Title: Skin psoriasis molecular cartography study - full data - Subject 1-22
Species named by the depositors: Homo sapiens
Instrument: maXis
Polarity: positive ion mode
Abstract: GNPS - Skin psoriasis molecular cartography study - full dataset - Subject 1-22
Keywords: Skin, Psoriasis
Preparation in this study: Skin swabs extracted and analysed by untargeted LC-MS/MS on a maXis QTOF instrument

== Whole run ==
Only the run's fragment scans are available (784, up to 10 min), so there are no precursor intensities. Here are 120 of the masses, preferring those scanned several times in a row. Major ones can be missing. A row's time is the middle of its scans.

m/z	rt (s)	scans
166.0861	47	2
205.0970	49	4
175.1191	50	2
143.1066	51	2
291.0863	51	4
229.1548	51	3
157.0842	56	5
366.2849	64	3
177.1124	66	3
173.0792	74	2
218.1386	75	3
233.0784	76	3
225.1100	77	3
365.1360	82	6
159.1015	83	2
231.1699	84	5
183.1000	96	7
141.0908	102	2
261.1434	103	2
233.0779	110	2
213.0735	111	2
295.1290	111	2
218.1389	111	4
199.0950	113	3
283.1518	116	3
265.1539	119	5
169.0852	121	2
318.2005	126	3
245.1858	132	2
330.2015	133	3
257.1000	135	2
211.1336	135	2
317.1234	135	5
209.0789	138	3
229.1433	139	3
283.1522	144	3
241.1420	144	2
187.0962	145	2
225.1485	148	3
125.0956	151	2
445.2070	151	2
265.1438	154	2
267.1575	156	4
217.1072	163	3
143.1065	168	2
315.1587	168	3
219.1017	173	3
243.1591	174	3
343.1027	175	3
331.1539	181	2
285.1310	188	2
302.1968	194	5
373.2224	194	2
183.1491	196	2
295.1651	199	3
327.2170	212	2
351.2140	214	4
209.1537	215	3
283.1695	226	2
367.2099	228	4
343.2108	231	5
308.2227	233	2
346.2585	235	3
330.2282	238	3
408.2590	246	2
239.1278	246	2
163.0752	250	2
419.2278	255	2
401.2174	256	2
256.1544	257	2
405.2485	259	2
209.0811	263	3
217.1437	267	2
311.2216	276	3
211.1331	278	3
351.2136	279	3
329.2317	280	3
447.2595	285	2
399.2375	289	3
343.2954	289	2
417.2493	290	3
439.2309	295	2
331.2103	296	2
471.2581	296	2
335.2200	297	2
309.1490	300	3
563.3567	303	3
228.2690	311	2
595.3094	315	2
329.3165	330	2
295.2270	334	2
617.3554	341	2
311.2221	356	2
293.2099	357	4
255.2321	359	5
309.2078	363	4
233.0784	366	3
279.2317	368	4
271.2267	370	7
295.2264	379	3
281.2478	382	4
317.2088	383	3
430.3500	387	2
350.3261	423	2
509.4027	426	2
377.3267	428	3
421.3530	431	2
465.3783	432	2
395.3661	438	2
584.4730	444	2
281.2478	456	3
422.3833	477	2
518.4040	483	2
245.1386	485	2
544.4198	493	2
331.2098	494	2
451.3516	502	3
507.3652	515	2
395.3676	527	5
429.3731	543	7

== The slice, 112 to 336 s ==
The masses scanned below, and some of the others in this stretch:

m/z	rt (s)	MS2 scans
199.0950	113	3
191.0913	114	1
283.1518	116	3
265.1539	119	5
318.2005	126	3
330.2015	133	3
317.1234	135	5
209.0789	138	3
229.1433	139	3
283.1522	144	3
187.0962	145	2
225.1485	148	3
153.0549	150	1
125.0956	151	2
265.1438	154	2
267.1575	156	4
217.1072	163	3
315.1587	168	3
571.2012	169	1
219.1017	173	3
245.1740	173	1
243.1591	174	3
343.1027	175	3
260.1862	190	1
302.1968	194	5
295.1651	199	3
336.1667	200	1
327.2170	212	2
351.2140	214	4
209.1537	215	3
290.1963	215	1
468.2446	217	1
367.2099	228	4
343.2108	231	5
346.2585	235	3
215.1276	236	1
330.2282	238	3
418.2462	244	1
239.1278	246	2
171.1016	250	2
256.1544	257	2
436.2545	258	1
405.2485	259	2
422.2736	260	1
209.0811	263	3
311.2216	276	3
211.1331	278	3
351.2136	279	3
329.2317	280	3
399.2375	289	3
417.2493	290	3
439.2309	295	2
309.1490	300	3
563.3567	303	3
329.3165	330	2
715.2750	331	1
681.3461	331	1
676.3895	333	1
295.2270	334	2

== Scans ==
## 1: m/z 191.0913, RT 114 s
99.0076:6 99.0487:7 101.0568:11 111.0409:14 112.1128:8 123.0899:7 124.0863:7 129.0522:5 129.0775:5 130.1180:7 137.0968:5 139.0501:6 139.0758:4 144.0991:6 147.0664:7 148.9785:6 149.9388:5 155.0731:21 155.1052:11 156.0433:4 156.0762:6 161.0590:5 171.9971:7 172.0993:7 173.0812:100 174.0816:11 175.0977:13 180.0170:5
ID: C8H15O5+; most likely C8H14O5 as [M+H]+. No structure assigned. Confidence 0.73.
Peak assignments: 99.0076: C4H3O3+; 173.0812: C8H13O4+ (loss of H2O)

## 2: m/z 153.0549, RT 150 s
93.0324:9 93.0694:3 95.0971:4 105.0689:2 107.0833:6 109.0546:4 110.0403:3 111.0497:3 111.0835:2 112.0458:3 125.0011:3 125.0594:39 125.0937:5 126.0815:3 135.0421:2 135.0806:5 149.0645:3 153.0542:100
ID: C8H9O3+; most likely C8H8O3 as [M+H]+. No structure assigned. Confidence 0.92.
Peak assignments: 93.0324: C6H5O+ (loss of C2H4O2); 125.0594: C7H9O2+ (loss of CO); 153.0542: C8H9O3+ (precursor)

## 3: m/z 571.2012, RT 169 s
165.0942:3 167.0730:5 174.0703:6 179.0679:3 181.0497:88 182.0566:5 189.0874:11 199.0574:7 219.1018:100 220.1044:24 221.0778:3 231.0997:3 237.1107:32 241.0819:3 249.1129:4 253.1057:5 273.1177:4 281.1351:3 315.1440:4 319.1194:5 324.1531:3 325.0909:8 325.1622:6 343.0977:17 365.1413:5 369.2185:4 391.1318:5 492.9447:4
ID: C26H35O14+; most likely C26H34O14 as [M+H]+. No structure assigned. Confidence 0.94.
Peak assignments: 181.0497: C9H9O4+; 219.1018: C13H15O3+; 237.1107: C13H17O4+; 249.1129: C14H17O4+; 253.1057: C13H17O5+; 273.1177: C9H21O9+; 319.1194: C17H19O6+; 325.0909: C15H17O8+; 325.1622: C17H25O6+; 365.1413: C15H25O10+

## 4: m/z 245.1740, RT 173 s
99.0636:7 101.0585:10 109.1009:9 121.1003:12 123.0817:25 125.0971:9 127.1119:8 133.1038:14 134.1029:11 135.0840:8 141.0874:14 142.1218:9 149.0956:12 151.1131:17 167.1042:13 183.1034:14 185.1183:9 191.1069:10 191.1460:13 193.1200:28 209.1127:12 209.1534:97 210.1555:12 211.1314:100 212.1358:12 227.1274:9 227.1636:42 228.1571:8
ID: The ion is C13H25O4+. Confidence 0.96.
Peak assignments: 101.0585: C5H9O2+; 109.1009: C8H13+; 121.1003: C9H13+; 125.0971: C8H13O+; 127.1119: C8H15O+; 149.0956: C10H13O+; 185.1183: C10H17O3+ (loss of C3H8O); 209.1534: C13H21O2+ (loss of 2 H2O); 211.1314: C12H19O3+; 227.1636: C13H23O3+ (loss of H2O)

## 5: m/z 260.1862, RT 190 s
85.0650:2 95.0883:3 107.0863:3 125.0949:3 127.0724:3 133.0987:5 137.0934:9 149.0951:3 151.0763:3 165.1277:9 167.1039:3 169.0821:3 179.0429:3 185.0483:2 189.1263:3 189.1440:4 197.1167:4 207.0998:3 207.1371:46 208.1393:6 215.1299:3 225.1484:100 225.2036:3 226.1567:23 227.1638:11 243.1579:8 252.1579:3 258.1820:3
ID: C13H26NO4+; most likely C13H22O4 as [M+NH4]+. No structure assigned. Confidence 0.91.
Peak assignments: 165.1277: C11H17O+; 207.1371: C13H19O2+ (loss of 2 H2O + NH3); 225.1484: C13H21O3+ (loss of H2O + NH3); 243.1579: C13H23O4+ (loss of NH3)

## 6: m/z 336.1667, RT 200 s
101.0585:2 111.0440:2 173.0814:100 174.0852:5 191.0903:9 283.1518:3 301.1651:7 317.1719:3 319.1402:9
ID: Best ion formula, uncertain: C15H22N5O4+. Confidence 0.64.
Peak assignments: 319.1402: C15H19N4O4+ (loss of NH3)

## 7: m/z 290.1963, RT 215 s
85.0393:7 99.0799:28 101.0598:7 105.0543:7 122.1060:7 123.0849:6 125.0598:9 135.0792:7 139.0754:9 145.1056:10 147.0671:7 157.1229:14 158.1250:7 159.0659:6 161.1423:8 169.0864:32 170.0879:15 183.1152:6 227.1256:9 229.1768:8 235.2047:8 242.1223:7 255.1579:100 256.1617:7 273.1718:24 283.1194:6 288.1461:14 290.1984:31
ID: Best ion formula, uncertain: C14H28NO5+. Confidence 0.60.
Peak assignments: 99.0799: C6H11O+; 101.0598: C5H9O2+; 105.0543: C4H9O3+; 125.0598: C7H9O2+; 135.0792: C9H11O+; 139.0754: C8H11O2+; 157.1229: C9H17O2+; 159.0659: C7H11O4+; 255.1579: C14H23O4+ (loss of H2O + NH3); 290.1984: C14H28NO5+ (precursor)

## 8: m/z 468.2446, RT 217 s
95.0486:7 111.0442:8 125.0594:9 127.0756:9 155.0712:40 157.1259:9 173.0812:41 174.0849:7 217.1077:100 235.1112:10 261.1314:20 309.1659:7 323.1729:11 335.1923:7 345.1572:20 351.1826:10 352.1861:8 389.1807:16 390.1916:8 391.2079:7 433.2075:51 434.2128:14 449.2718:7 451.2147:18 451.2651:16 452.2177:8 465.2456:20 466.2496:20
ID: C20H38NO11+; most likely C20H34O11 as [M+NH4]+. No structure assigned. Confidence 0.94.
Peak assignments: 95.0486: C6H7O+; 111.0442: C6H7O2+; 125.0594: C7H9O2+; 127.0756: C7H11O2+; 155.0712: C8H11O3+; 173.0812: C8H13O4+; 217.1077: C10H17O5+; 235.1112: C17H15O+; 261.1314: C12H21O6+; 323.1729: C17H25NO5+•; 351.1826: C19H27O6+; 389.1807: C18H29O9+; 433.2075: C20H33O10+ (loss of H2O + NH3); 451.2147: C20H35O11+ (loss of NH3)
Structure candidates for C20H34O11 [M+NH4]+, most likely first: O=C(O)CCCCC(=O)OCCOCCOC(=O)CCCCC(=O)OCCOCCO (in silico) 6%; O=C(O)CCCCC(=O)OCCOCCOCCOCCOC(=O)CCCCC(=O)O 4%; not listed 90%

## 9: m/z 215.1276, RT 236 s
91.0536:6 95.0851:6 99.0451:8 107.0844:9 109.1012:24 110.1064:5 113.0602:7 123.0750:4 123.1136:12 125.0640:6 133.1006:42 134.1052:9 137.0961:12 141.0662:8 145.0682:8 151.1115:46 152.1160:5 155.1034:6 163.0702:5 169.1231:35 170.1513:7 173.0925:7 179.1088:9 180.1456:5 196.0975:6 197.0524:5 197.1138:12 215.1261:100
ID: C11H19O4+; most likely C11H18O4 as [M+H]+. No structure assigned. Confidence 0.92.
Peak assignments: 91.0536: C7H7+; 95.0851: C7H11+; 99.0451: C5H7O2+; 107.0844: C8H11+; 109.1012: C8H13+; 113.0602: C6H9O2+; 133.1006: C10H13+; 137.0961: C9H13O+ (loss of C2H6O3); 151.1115: C10H15O+ (loss of CH2O2 + H2O); 169.1231: C10H17O2+ (loss of CH2O2); 215.1261: C11H19O4+ (precursor)

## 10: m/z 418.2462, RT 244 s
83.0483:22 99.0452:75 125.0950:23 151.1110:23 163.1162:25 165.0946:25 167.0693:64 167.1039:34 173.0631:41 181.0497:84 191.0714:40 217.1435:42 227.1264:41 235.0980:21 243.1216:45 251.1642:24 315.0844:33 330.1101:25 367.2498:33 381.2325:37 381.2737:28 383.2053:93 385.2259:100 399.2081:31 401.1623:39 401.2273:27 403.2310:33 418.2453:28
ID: No annotation.

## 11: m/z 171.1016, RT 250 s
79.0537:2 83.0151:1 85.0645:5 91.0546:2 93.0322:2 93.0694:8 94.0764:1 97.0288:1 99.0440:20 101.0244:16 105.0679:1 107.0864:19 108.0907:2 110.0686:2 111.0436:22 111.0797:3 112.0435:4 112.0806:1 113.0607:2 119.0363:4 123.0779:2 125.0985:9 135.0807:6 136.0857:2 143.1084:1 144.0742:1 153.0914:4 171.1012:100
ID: The ion is C9H15O3+. May be an in-source fragment. Confidence 1.00.
Peak assignments: 79.0537: C6H7+ (loss of C3H8O3); 85.0645: C5H9O+ (loss of C4H6O2); 91.0546: C7H7+; 93.0322: C6H5O+; 93.0694: C7H9+ (loss of C2H6O3); 97.0288: C5H5O2+ (loss of C4H10O); 99.0440: C5H7O2+ (loss of C4H8O); 101.0244: C4H5O3+ (loss of C5H10); 107.0864: C8H11+ (loss of CH2O2 + H2O); 111.0436: C6H7O2+ (loss of C3H8O); 111.0797: C7H11O+ (loss of C2H4O2); 113.0607: C6H9O2+ (loss of C3H6O); 135.0807: C9H11O+ (loss of 2 H2O); 153.0914: C9H13O2+ (loss of H2O); 171.1012: C9H15O3+ (precursor)

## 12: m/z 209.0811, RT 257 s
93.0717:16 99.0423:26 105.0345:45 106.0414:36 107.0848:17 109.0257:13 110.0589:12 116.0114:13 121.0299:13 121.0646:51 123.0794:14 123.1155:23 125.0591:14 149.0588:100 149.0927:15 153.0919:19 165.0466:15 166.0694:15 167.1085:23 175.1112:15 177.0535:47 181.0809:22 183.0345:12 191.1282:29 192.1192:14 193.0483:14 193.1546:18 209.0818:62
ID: The ion is C11H13O4+. Confidence 1.00.
Peak assignments: 105.0345: C7H5O+; 106.0414: C7H6O+•; 107.0848: C8H11+; 121.0646: C8H9O+ (loss of C3H4O3); 123.0794: C8H11O+ (loss of C3H2O3); 125.0591: C7H9O2+ (loss of C4H4O2); 149.0588: C9H9O2+ (loss of C2H4O2); 153.0919: C9H13O2+ (loss of C2O2); 177.0535: C10H9O3+ (loss of CH4O); 193.0483: C10H9O4+ (loss of CH4); 209.0818: C11H13O4+ (precursor)
Structure candidates, most likely first: Genipin, COC(=O)C1=COC(O)C2C(CO)=CCC12 as [M+H-H2O]+ 25%; COC(=O)C1=COC2OCC3=CCC1C32 as [M+H]+ 6%; not listed 69%

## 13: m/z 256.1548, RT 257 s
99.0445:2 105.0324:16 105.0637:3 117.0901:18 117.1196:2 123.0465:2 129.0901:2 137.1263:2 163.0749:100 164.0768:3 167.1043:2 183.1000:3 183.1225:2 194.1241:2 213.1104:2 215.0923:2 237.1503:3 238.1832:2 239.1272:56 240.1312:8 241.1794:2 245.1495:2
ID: C13H22NO4+; most likely C13H18O4 as [M+NH4]+. No structure assigned. Confidence 0.96.
Peak assignments: 105.0324: C7H5O+; 117.0901: C6H13O2+; 163.0749: C10H11O2+; 239.1272: C13H19O4+ (loss of NH3)

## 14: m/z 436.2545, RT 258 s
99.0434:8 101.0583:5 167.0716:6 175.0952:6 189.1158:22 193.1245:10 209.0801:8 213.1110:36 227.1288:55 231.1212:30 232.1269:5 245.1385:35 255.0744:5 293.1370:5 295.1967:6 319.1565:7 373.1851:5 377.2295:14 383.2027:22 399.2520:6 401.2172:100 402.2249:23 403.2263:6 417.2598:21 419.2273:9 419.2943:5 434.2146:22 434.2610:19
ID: The ion is C20H38NO9+. Confidence 0.99.
Peak assignments: 99.0434: C5H7O2+; 175.0952: C8H15O4+; 189.1158: C12H15NO+•; 209.0801: C11H13O4+; 213.1110: C11H17O4+; 227.1288: C12H19O4+; 231.1212: C11H19O5+; 245.1385: C12H21O5+; 373.1851: C18H29O8+; 401.2172: C20H33O8+ (loss of H2O + NH3); 402.2249: C20H34O8+•; 419.2273: C20H35O9+ (loss of NH3)

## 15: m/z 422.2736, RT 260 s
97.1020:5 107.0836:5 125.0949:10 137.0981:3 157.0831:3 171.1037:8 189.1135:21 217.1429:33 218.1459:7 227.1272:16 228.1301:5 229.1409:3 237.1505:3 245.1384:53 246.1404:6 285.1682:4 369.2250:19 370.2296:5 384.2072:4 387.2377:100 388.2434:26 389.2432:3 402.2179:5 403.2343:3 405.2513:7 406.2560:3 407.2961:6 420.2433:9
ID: The ion is C20H40NO8+. Confidence 1.00.
Peak assignments: 97.1020: C7H13+; 125.0949: C8H13O+; 189.1135: C12H15NO+•; 217.1429: C11H21O4+; 227.1272: C12H19O4+; 245.1384: C12H21O5+; 369.2250: C20H33O6+ (loss of 2 H2O + NH3); 387.2377: C20H35O7+ (loss of H2O + NH3)

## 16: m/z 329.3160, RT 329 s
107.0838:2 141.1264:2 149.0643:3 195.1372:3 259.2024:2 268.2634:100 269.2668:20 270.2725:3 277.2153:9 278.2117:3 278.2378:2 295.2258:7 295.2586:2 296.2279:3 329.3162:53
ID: C19H41N2O2+; most likely C19H40N2O2 as [M+H]+. No structure assigned. This scan alone may not settle the call. Confidence 0.86.
Peak assignments: 268.2634: C17H34NO+ (loss of C2H7NO); 329.3162: C19H41N2O2+ (precursor)
Structure candidates for C19H40N2O2 [M+H]+, most likely first: N,N-dimethyl-3-(tetradecanoylamino)propan-1-amine oxide, CCCCCCCCCCCCCC(=O)NCCC[N+](C)(C)[O-] 38%; not listed 62%

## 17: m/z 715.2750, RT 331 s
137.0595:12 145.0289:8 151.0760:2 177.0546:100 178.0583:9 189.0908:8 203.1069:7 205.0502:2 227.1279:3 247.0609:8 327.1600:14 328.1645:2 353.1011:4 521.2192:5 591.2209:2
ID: [M+H]+ of C40H42O12, probably COc1cc(C=CC(=O)OCC(Cc2ccc(O)c(OC)c2)C(COC(=O)C=Cc2ccc(O)c(OC)c2)Cc2ccc(O)c(OC)c2)ccc1O. Confidence 0.73. Class: Dibenzylbutane lignans.
Peak assignments: 137.0595: C8H9O2+; 145.0289: C9H5O2+; 177.0546: C10H9O3+ feruloyl acylium; 189.0908: C12H13O2+; 203.1069: C13H15O2+; 247.0609: C13H11O5+; 327.1600: C20H23O4+; 521.2192: C30H33O8+
Structure candidates for C40H42O12 [M+H]+, most likely first: COc1cc(C=CC(=O)OCC(Cc2ccc(O)c(OC)c2)C(COC(=O)C=Cc2ccc(O)c(OC)c2)Cc2ccc(O)c(OC)c2)ccc1O 73%; COc1ccc(C=CC(=O)OCC(Cc2ccc(O)c(OC)c2)C(COC(=O)C=Cc2ccc(O)c(OC)c2)Cc2ccc(O)c(OC)c2)cc1O 4%; not listed 23%

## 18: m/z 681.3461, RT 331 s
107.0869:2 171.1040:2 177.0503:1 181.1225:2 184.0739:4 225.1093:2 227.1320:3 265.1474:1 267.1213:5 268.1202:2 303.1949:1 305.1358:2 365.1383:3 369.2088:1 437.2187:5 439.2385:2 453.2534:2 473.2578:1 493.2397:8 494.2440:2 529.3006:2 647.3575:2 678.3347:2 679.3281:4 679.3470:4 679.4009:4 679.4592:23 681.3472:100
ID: Best ion formula, uncertain: C33H54NaO13+. This ion alone may not settle the call.

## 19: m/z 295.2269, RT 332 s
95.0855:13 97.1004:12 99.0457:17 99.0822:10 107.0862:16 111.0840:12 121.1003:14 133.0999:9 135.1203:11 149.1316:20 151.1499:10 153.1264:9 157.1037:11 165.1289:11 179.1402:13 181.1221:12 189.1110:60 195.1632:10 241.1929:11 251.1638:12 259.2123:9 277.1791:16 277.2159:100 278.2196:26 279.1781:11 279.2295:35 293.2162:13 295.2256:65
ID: The ion is C18H31O3+.

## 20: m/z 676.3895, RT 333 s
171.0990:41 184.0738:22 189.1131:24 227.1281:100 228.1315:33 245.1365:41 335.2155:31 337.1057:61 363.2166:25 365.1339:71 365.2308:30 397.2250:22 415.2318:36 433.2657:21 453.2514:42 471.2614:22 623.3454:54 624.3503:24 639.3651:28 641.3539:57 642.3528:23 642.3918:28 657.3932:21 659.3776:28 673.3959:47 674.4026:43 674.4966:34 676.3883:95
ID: The ion is C33H58NO13+. This scan alone may not settle the call. Confidence 0.92.
Peak assignments: 189.1131: C9H17O4+; 227.1281: C12H19O4+; 245.1365: C12H21O5+; 337.1057: C20H17O5+; 363.2166: C21H31O5+; 365.2308: C21H33O5+; 415.2318: C21H35O8+; 453.2514: C24H37O8+; 471.2614: C24H39O9+; 623.3454: C33H51O11+ (loss of 2 H2O + NH3); 639.3651: C33H53NO11+•; 641.3539: C33H53O12+ (loss of H2O + NH3); 642.3528: C32H52NO12+; 676.3883: C33H58NO13+ (precursor)

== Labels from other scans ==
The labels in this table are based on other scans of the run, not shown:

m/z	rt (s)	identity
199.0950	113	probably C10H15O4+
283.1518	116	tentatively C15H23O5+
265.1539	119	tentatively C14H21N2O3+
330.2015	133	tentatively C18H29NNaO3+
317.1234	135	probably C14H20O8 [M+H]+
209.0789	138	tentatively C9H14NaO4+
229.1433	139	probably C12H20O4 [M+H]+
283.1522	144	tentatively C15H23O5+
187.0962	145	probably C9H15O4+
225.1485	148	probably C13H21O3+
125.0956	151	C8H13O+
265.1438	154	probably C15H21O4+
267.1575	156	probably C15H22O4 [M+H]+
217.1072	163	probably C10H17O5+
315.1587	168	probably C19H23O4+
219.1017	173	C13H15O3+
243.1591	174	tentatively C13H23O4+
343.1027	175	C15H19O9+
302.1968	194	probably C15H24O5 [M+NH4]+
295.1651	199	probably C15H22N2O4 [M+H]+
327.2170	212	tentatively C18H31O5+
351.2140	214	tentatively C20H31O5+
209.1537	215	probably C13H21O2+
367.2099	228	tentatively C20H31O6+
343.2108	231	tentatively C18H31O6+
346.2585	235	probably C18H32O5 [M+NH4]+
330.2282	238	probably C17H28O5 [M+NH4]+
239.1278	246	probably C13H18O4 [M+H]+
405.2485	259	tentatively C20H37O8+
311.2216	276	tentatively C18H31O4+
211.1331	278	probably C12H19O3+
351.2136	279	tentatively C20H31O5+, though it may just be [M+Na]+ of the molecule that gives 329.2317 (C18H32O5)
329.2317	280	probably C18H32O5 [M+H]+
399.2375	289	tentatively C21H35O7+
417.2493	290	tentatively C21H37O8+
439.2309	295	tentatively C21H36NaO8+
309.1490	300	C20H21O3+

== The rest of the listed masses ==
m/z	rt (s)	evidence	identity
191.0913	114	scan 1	probably C8H14O5 [M+H]+
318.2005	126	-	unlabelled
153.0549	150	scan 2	probably C8H8O3 [M+H]+
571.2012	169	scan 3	probably C26H34O14 [M+H]+
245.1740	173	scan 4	C13H25O4+
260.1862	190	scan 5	probably C13H22O4 [M+NH4]+
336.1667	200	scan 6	tentatively C15H22N5O4+
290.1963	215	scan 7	tentatively C14H28NO5+
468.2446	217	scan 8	probably C20H34O11 [M+NH4]+
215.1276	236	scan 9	probably C11H18O4 [M+H]+
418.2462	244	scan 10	unlabelled
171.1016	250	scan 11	C9H15O3+
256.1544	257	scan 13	probably C13H18O4 [M+NH4]+
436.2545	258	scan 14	C20H38NO9+
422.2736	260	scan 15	C20H40NO8+
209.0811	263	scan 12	C11H13O4+
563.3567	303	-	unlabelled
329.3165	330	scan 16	probably C19H40N2O2 [M+H]+
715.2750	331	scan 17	likely COc1cc(C=CC(=O)OCC(Cc2ccc(O)c(OC)c2)C(COC(=O)C=Cc2ccc(O)c(OC)c2)Cc2ccc(O)c(OC)c2)ccc1O, C40H42O12 [M+H]+
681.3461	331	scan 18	tentatively C33H54NaO13+
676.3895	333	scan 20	probably C33H58NO13+
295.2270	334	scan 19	probably C18H31O3+